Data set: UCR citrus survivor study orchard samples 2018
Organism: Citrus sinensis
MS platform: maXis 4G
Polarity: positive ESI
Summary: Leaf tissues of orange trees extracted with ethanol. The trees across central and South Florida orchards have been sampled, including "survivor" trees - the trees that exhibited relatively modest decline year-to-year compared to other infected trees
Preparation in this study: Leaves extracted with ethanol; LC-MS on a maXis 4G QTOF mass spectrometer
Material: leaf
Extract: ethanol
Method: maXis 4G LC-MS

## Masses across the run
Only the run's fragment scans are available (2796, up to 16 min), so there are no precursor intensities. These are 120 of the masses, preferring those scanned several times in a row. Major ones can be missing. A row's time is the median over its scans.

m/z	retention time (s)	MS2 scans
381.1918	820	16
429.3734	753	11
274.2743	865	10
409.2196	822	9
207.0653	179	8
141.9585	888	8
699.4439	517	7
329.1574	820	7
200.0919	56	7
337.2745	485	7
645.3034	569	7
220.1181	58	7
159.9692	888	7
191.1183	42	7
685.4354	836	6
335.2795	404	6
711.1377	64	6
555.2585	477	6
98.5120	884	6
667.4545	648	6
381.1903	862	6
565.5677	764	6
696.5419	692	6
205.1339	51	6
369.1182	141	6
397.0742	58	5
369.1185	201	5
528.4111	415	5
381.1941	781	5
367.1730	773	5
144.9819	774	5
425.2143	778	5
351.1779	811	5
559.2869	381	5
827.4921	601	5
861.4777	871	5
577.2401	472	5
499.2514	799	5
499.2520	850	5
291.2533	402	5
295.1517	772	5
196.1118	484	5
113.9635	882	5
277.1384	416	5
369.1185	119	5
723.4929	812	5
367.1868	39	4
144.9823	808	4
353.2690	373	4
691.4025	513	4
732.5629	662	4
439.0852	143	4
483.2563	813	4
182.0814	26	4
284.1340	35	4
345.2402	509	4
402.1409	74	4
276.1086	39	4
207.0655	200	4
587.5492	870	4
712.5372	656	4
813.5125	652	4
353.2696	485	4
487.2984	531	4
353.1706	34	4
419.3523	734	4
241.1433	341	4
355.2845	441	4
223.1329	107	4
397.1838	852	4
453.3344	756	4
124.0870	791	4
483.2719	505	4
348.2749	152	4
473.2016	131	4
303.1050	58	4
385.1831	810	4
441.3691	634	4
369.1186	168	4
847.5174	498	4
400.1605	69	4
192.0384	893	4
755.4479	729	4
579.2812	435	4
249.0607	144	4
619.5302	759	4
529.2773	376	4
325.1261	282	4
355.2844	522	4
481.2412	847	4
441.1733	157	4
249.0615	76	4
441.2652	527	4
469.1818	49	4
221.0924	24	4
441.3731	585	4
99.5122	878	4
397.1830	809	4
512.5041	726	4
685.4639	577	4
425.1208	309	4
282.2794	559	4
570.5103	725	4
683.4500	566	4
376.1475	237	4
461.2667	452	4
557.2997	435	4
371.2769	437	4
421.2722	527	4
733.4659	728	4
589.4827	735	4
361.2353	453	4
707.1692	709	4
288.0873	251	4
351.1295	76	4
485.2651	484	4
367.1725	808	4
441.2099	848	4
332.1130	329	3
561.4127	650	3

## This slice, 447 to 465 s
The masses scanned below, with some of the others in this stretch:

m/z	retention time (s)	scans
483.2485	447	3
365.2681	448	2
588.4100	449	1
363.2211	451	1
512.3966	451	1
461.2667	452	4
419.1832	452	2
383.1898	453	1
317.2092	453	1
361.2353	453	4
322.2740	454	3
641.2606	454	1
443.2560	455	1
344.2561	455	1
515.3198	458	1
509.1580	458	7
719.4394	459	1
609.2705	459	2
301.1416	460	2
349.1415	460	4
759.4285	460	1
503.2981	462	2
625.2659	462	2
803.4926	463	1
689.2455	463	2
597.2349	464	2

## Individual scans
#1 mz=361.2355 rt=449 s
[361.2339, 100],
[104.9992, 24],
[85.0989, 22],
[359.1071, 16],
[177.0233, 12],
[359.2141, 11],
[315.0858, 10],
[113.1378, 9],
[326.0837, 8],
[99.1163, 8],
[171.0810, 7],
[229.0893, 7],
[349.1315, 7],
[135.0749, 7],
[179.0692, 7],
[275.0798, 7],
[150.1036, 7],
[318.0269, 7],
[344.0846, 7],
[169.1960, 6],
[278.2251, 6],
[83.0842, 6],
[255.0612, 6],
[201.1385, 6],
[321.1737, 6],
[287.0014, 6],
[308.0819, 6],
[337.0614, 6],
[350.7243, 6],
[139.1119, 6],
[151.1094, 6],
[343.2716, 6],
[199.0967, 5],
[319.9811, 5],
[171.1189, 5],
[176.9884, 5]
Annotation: Best ion formula, uncertain: C20H34NaO4+. This scan alone may not settle the call.

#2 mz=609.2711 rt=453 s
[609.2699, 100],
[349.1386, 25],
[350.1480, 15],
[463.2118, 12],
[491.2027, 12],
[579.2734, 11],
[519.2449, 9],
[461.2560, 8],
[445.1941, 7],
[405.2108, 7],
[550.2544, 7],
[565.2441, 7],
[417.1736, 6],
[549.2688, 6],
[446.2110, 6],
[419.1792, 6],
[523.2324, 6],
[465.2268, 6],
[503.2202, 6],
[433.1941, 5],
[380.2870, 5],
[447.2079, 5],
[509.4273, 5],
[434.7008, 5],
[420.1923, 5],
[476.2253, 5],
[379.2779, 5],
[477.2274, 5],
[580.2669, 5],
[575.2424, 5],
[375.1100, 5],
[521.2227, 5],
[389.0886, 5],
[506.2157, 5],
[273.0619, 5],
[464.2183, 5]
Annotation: Best ion formula, uncertain: C35H37N4O6+. This ion alone may not settle the call. Confidence 0.61.
Peak formulas, by exact mass:
  m/z 273.0619 C12H9N4O4+
  m/z 349.1386 C17H21N2O6+
  m/z 389.0886 C20H13N4O5+
  m/z 405.2108 C29H27NO+•
  m/z 417.1736 C29H23NO2+•
  m/z 419.1792 C33H23+
  m/z 420.1923 C24H26N3O4+
  m/z 446.2110 C31H28NO2+
  m/z 447.2079 C30H27N2O2+
  m/z 464.2183 C26H30N3O5+
  m/z 491.2027 C27H29N3O6+•
  m/z 506.2157 C27H30N4O6+•
  m/z 523.2324 C31H31N4O4+ loss of C4H6O2
  m/z 550.2544 C33H34N4O4+•
  m/z 565.2441 C33H33N4O5+ loss of C2H4O
  m/z 575.2424 C35H33N3O5+•
  m/z 580.2669 C34H36N4O5+•
  m/z 609.2699 C35H37N4O6+ (precursor)

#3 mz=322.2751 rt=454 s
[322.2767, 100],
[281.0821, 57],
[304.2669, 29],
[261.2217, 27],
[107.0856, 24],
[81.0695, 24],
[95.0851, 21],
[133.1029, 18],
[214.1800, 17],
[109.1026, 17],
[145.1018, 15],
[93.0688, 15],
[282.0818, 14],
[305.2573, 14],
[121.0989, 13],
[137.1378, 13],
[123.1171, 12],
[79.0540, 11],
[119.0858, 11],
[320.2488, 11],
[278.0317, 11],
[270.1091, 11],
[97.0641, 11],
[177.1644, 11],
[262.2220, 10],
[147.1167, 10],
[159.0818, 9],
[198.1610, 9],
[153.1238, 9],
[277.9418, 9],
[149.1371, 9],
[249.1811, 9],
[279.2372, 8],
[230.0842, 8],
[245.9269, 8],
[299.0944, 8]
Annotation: Small ions: 147.1167 C11H15+, 123.1171 C9H15+, 119.0858 C9H11+, 107.0856 C8H11+, 95.0851 C7H11+, 81.0695 C6H9+, 79.0540 C6H7+.

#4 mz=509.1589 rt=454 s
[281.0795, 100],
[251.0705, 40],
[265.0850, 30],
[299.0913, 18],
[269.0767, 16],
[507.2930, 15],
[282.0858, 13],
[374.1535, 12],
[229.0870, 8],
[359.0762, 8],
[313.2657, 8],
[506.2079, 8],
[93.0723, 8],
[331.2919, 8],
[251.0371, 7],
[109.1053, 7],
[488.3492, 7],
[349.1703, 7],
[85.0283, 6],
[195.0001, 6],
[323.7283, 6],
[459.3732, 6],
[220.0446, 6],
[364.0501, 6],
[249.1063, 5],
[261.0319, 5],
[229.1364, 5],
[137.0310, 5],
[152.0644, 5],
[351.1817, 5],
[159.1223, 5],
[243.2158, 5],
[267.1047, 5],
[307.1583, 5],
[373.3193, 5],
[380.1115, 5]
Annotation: Small ions: 85.0283 C4H5O2+. Ranked ion formulas (unconfirmed): C23H29N2O9S+ 0.11.

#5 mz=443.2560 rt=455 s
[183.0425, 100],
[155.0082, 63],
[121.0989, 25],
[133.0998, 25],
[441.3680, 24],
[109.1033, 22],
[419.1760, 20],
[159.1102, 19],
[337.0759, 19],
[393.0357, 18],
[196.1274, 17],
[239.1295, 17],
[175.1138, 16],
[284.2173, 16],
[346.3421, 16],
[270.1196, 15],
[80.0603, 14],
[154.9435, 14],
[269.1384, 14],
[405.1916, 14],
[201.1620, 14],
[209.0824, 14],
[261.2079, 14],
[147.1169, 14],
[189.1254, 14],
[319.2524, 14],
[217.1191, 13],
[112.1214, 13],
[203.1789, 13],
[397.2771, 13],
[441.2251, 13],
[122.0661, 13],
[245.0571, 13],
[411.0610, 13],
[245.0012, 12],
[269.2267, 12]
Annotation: Best ion formula, uncertain: C23H40O6P+. This ion alone may not settle the call. Some main peaks are unassigned, so the spectrum may be mixed.

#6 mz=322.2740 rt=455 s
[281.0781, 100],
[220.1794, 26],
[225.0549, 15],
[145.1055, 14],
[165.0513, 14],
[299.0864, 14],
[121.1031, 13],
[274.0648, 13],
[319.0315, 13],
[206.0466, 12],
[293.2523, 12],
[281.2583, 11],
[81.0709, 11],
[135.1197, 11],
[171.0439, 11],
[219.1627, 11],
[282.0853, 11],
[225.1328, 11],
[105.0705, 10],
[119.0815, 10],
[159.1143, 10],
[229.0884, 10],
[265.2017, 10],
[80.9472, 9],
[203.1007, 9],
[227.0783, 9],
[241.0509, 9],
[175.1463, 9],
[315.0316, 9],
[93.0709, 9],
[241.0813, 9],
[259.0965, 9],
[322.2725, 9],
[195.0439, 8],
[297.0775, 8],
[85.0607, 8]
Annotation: Ion formula C20H36NO2+; adduct and structure open. Some main peaks are unassigned, so the spectrum may be mixed.

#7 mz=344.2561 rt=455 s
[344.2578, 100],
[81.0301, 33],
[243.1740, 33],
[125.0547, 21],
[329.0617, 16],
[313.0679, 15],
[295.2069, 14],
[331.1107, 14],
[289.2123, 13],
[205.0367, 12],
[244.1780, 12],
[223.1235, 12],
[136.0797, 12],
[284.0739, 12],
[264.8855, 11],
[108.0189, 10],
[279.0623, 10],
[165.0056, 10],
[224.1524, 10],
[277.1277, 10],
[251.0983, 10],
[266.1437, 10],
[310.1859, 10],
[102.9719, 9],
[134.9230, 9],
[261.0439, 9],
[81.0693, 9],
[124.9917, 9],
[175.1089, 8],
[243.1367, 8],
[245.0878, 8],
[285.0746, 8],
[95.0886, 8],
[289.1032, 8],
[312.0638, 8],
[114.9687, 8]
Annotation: Ion formula C20H35NNaO2+; adduct and structure open. This ion alone may not settle the call.

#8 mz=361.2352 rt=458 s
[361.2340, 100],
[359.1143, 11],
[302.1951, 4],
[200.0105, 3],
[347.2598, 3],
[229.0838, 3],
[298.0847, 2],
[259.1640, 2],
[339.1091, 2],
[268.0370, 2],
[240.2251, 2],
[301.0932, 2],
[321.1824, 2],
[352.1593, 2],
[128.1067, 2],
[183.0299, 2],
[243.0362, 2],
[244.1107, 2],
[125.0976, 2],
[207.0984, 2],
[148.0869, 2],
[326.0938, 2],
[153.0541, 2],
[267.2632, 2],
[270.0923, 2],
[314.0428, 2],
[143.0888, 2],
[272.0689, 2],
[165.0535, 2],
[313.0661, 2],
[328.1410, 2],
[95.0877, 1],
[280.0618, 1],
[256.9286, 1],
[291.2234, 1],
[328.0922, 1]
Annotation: Best ion formula, uncertain: C20H34NaO4+. This scan alone may not settle the call.

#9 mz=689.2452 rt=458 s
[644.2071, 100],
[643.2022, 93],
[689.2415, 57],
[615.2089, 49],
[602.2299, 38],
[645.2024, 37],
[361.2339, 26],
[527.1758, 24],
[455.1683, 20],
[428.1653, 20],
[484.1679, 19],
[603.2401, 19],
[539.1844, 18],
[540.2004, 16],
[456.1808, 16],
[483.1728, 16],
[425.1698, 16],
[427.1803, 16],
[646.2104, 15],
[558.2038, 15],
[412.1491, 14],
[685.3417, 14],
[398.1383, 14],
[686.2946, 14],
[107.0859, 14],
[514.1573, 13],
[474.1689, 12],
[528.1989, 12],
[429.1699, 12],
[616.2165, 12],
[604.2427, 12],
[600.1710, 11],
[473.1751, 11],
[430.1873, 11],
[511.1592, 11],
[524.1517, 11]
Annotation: Best ion formula, uncertain: C39H37N4O6S+. Confidence 0.58.
Peak formulas, by exact mass:
  m/z 107.0859 C8H11+
  m/z 455.1683 C29H27O3S+
  m/z 456.1808 C28H26NO5+
  m/z 514.1573 C32H24N3O2S+
  m/z 528.1989 C35H30NO2S+
  m/z 540.2004 C36H30NO2S+
  m/z 604.2427 C36H34N3O6+ loss of C3H3NS
  m/z 615.2089 C36H31N4O4S+ loss of C3H6O2
  m/z 616.2165 C38H34NO5S+ loss of CH3N3O
  m/z 643.2022 C37H31N4O5S+ loss of C2H6O
  m/z 645.2024 C38H33N2O6S+ loss of CH4N2
  m/z 689.2415 C39H37N4O6S+ (precursor)
Structure candidates for C39H36N4O6S [M+H]+, most likely first:
  CCOC(=O)C1=C(C)N=c2sc(=Cc3cc(C)n(-c4ccc(OCc5ccc(C#N)cc5)cc4)c3C)c(=O)n2C1c1cccc(OC)c1OC: 0.18
  something else: 0.82

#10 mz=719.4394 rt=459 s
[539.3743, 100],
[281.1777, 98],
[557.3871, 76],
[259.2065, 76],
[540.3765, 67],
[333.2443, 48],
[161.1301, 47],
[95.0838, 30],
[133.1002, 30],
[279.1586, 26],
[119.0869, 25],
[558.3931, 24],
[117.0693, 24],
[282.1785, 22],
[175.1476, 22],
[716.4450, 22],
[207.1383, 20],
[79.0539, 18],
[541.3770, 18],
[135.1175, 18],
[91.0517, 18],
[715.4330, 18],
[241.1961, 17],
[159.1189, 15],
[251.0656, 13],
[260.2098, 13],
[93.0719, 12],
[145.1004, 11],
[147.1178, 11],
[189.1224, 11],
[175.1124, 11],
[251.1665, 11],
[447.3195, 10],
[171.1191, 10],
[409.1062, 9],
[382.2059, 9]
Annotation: Best ion formula, uncertain: C40H63O11+. This scan alone may not settle the call.

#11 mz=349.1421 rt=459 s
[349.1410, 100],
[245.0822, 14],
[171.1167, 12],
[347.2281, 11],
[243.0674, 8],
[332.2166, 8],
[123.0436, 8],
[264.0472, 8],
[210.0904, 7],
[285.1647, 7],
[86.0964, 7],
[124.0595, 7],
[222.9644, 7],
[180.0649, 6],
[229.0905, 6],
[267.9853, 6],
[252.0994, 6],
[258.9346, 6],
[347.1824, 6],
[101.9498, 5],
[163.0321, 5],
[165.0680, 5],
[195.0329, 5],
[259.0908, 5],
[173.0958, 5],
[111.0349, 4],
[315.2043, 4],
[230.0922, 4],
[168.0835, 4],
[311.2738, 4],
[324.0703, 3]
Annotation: Small ions: 171.1167 C13H15+, 86.0964 C5H12N+.

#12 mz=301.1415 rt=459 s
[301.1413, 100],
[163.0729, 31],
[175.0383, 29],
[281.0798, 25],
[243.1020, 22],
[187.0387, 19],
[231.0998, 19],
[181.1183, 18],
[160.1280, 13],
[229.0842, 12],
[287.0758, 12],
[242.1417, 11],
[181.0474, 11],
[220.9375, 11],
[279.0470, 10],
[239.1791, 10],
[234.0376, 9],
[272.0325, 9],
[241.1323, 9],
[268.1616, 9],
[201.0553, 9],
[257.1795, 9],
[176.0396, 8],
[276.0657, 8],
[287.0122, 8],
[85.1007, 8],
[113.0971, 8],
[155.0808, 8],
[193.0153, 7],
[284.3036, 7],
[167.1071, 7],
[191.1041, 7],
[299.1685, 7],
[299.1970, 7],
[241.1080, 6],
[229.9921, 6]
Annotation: Best ion formula, uncertain: C16H22NaO4+.

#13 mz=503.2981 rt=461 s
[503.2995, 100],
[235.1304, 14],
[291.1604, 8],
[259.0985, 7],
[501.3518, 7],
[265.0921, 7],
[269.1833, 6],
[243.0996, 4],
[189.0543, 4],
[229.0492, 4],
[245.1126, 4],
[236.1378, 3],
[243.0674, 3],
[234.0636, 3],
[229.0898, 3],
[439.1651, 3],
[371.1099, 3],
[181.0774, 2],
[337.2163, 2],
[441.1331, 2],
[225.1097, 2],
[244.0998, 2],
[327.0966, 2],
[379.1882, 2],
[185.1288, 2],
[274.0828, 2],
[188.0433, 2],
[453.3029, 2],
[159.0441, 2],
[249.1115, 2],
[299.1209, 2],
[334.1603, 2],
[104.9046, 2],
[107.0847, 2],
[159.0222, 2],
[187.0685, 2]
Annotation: Small ions: 107.0847 C8H11+.

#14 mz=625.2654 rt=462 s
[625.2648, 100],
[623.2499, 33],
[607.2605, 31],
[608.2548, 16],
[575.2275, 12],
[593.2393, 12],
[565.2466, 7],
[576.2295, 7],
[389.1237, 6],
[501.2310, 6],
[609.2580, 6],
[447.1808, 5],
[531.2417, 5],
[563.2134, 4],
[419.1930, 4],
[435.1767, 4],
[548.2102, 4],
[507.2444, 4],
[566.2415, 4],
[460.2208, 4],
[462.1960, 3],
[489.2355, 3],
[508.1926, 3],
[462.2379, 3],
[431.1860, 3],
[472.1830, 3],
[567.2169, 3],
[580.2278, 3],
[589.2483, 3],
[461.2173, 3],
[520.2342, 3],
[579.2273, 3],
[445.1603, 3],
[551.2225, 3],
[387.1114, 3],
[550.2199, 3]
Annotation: Best ion formula, uncertain: C35H37N4O7+.

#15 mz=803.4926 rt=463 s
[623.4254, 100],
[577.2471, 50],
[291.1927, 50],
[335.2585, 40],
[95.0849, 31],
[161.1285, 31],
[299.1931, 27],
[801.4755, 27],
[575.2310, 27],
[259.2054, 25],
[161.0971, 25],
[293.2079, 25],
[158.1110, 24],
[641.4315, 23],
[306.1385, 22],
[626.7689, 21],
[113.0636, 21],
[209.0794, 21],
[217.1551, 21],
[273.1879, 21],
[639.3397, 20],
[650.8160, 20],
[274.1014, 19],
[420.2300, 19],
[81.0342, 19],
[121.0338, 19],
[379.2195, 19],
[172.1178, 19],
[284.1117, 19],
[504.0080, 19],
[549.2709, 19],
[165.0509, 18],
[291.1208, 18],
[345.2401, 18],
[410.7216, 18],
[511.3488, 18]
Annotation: Small ions: 161.1285 C7H17N2O2+, 95.0849 C7H11+, 81.0342 C5H5O+.

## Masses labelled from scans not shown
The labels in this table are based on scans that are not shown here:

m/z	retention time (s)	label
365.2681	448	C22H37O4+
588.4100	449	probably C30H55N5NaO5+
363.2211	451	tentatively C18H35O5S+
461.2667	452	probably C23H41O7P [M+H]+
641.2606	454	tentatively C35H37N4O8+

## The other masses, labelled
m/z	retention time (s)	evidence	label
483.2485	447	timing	probably [M+Na]+ of the molecule that gives 461.2667 (C23H41O7P)
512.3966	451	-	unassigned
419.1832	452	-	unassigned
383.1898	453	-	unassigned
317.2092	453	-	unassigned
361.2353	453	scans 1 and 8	tentatively C20H34NaO4+
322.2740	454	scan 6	probably C20H36NO2+ (the spectrum may be mixed)
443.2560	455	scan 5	tentatively C23H40O6P+ (the spectrum may be mixed)
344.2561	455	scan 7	probably C20H35NNaO2+
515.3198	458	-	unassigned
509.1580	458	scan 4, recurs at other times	unassigned (perhaps background, or a peak's tail)
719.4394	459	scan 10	tentatively C40H63O11+
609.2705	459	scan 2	tentatively C35H37N4O6+
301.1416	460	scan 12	tentatively C16H22NaO4+
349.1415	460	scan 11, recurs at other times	unassigned (perhaps background, or a peak's tail)
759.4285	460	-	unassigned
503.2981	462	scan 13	unassigned
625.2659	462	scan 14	tentatively C35H37N4O7+
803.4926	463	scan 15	unassigned
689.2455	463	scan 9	tentatively C39H37N4O6S+
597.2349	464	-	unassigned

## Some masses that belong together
- At 452 s, 2 masses probably come from one molecule, C23H41O7P: 461.2667 [M+H]+ and 483.2485 [M+Na]+.